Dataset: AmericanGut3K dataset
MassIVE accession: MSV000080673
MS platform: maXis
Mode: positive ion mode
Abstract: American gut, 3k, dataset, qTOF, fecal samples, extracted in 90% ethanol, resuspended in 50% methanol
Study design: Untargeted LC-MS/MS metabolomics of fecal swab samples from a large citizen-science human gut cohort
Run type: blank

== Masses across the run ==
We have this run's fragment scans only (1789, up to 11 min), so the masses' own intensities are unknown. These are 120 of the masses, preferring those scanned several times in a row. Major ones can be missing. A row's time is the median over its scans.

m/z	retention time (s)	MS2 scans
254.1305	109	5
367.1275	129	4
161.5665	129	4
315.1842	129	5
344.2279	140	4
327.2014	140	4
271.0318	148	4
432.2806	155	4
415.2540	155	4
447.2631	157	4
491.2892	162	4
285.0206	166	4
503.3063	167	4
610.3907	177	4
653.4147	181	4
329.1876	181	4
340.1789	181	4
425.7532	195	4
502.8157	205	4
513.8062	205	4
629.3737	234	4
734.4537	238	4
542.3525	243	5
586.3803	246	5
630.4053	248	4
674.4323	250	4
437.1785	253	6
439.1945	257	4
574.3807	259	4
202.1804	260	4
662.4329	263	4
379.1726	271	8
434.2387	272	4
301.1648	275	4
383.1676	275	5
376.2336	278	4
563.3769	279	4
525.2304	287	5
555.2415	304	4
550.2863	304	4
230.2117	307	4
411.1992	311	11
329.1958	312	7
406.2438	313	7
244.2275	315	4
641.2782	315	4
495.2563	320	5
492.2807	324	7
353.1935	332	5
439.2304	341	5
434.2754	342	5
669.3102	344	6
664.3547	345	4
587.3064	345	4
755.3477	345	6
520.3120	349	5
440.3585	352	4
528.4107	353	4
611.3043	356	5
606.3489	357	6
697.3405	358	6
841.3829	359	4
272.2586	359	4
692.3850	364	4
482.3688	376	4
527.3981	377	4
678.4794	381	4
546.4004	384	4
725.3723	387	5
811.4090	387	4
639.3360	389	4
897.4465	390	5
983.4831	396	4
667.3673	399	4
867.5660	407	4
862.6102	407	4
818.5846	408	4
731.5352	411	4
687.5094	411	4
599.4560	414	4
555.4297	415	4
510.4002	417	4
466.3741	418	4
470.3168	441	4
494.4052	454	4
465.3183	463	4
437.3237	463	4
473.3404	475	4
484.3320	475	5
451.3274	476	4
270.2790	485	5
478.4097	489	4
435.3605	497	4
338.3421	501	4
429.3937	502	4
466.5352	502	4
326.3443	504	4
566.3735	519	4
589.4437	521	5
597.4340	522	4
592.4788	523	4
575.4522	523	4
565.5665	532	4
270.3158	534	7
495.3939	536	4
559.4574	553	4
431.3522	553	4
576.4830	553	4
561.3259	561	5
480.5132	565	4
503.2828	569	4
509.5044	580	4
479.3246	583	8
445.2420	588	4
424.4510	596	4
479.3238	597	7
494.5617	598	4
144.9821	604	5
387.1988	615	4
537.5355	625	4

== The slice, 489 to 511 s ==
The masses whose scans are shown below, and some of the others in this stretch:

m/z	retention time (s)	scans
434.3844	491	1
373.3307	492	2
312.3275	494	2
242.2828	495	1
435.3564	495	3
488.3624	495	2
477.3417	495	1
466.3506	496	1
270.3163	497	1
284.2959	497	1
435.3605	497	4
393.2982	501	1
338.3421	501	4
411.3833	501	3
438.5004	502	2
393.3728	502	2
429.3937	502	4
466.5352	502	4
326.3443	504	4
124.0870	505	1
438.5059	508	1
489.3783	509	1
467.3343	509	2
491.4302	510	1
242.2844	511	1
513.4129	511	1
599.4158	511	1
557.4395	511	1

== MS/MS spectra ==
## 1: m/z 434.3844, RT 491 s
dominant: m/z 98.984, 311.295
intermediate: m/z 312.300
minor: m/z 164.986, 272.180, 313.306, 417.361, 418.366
Ion formula C24H52NO5+; adduct and structure open. Some main peaks are unassigned, so the spectrum may be mixed.

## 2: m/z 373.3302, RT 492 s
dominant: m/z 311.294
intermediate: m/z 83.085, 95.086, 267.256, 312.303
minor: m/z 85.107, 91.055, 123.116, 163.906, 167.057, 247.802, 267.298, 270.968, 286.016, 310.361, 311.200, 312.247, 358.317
Tentative composition C22H45O4+.
Peaks: 83.085: C6H11+ | 91.055: C7H7+ | 95.086: C7H11+ | 123.116: C9H15+ | 311.294: C20H39O2+ loss of C2H6O2
Possible structures for C22H44O4 [M+H]+ (probability): 38% 2-(2-hydroxyethoxy)ethyl octadecanoate, CCCCCCCCCCCCCCCCCC(=O)OCCOCCO | 8% 2-(2-hydroxyethoxy)ethyl 16-methylheptadecanoate, CC(C)CCCCCCCCCCCCCCC(=O)OCCOCCO | 4% 2-(2-hydroxyethoxy)ethyl 2-octyldecanoate, CCCCCCCCC(CCCCCCCC)C(=O)OCCOCCO | 50% none of these

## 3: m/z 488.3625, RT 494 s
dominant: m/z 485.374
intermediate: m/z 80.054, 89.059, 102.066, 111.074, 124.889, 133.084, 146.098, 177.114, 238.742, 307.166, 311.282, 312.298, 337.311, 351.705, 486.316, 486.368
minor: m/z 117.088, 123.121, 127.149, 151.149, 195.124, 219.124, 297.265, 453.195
Low-mass fragments fit 151.149 C11H19+, 127.149 C9H19+, 102.066 C3H8N3O+, 89.059 C4H9O2+.

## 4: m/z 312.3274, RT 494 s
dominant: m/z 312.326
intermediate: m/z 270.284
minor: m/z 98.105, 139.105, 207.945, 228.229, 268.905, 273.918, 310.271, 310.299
Tentative composition C20H42NO+. A better scan would help confirm this.

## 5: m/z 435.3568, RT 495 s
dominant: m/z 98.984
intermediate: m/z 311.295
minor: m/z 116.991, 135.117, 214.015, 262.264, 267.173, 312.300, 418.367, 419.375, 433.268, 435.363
Ion C24H52O4P+, likely [M+H]+ of C24H51O4P; structure open. Class: Organic phosphoric acids and derivatives. A better scan would help confirm this.
Peaks: 98.984: H4O4P+ | 135.117: C10H15+ | 435.363: precursor
Possible structures for C24H51O4P [M+H]+ (probability): 31% Tris(2-ethylhexyl)phosphate, CCCCC(CC)COP(=O)(OCC(CC)CCCC)OCC(CC)CCCC | 3% trioctyl phosphate, CCCCCCCCOP(=O)(OCCCCCCCC)OCCCCCCCC | 66% none of these

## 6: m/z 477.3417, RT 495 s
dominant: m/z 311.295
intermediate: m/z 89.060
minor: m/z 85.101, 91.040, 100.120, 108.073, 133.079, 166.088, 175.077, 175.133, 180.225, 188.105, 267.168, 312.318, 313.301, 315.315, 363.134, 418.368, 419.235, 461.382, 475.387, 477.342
Tentative composition C25H49O8+. A better scan would help confirm this.
Peaks: 85.101: C6H13+ | 89.060: C4H9O2+ | 175.133: C9H19O3+ | 311.295: C20H39O2+ | 477.342: precursor

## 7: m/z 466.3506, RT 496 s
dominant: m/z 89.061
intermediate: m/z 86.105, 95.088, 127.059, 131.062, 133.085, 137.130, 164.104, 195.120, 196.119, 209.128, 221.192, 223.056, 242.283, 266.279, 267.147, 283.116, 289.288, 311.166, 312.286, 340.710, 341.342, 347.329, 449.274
Tentative composition C27H48NO5+. A better scan would help confirm this.

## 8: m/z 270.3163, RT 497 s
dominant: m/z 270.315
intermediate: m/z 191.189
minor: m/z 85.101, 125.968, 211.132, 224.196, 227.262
Tentative composition C18H40N+.

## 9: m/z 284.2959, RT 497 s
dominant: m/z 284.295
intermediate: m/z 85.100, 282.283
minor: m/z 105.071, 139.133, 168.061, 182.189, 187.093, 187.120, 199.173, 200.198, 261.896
Tentative composition C18H38NO+.

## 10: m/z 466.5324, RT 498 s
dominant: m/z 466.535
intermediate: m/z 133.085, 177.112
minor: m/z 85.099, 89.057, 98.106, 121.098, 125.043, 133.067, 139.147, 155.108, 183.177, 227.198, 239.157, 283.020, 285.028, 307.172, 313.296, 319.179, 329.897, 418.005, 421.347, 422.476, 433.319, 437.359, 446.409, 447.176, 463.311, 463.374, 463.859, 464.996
Tentative composition C32H68N+. A better scan would help confirm this.

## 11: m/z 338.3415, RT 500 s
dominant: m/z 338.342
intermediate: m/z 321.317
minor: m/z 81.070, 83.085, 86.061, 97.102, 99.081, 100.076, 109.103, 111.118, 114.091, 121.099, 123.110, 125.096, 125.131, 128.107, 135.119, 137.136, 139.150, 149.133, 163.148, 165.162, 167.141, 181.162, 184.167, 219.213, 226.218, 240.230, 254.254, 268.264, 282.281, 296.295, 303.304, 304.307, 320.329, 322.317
Ion formula C22H44NO+; adduct and structure open. A better scan would help confirm this.

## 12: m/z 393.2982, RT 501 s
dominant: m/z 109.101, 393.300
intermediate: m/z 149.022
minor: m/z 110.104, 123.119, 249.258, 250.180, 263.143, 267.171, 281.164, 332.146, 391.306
Ion C24H41O4+, likely [M+H]+ of C24H40O4; structure open. A better scan would help confirm this.
Peaks: 109.101: C8H13+ | 249.258: C18H33+ | 393.300: precursor
Possible structures for C24H40O4 [M+H]+ (probability): 15% ChenoDeoxyCholic acid, CC(CCC(=O)O)C1CCC2C3C(O)CC4CC(O)CCC4(C)C3CCC12C | 85% none of these

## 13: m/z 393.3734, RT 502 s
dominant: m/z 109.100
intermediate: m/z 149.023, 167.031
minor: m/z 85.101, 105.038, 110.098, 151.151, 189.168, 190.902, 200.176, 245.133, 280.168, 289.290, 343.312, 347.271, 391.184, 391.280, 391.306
Tentative composition C26H49O2+. A better scan would help confirm this.
Peaks: 85.101: C6H13+ | 109.100: C8H13+ | 289.290: C21H37+

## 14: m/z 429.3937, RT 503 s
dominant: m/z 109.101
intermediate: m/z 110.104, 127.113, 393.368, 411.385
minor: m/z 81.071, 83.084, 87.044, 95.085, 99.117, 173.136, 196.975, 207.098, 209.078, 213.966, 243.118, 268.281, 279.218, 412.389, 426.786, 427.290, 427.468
Ion formula C26H53O4+; adduct and structure open. A better scan would help confirm this.
Peaks: 81.071: C6H9+ | 95.085: C7H11+ | 99.117: C7H15+ | 109.101: C8H13+ | 411.385: C26H51O3+ loss of H2O

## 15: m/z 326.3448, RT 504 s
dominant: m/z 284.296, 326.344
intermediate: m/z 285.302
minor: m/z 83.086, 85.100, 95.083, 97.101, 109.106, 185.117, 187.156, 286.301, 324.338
Losses from the precursor: C3H6 to 284.296. Low-mass fragments fit 97.101 C7H13+, 85.100 C6H13+, 83.086 C6H11+.

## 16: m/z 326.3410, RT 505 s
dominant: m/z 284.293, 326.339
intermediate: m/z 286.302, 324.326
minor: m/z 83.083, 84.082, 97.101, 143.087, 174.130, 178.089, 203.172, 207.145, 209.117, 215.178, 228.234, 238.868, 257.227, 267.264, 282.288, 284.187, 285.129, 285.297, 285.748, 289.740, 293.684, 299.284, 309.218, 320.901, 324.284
Tentative composition C21H44NO+.
Peaks: 84.082: C5H10N+ | 97.101: C7H13+ | 284.293: C18H38NO+ loss of C3H6 | 326.339: precursor

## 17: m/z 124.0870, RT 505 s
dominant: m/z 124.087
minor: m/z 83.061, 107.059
Ion formula C6H10N3+; adduct and structure open. Class: Diazines. A better scan would help confirm this.
Peaks: 83.061: C4H7N2+ loss of C2H3N | 107.059: C6H7N2+ loss of NH3 | 124.087: precursor

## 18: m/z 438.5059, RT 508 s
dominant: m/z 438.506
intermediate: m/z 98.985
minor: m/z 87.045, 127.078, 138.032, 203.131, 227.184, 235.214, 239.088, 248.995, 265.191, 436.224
Likely inorganic or metal-containing ion. A better scan would help confirm this.

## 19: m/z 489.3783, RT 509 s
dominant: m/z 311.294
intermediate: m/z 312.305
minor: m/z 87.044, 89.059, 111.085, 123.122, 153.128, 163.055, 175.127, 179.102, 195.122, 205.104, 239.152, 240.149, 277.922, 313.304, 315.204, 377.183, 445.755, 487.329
Ion formula C27H53O7+; adduct and structure open. A better scan would help confirm this.
Peaks: 311.294: C20H39O2+

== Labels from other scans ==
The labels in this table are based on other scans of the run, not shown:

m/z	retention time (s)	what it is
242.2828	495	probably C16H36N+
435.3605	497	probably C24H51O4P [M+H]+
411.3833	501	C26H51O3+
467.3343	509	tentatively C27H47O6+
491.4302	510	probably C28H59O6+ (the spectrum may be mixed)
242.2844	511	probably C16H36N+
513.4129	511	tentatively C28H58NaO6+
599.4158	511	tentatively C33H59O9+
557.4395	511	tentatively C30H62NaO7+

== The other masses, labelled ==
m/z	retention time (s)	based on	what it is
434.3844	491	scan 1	probably C24H52NO5+ (the spectrum may be mixed)
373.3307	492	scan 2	tentatively C22H45O4+
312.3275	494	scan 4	tentatively C20H42NO+
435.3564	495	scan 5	probably C24H51O4P [M+H]+
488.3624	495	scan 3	unlabelled
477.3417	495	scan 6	tentatively C25H49O8+
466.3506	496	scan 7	tentatively C27H48NO5+
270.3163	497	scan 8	tentatively C18H40N+
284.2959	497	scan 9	tentatively C18H38NO+
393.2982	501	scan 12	probably C24H40O4 [M+H]+
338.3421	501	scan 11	probably C22H44NO+
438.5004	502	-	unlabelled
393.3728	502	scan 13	tentatively C26H49O2+
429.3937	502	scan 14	probably C26H53O4+
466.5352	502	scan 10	tentatively C32H68N+
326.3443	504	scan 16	tentatively C21H44NO+
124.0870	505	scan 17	probably C6H10N3+
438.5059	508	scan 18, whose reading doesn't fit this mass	unlabelled
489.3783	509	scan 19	probably C27H53O7+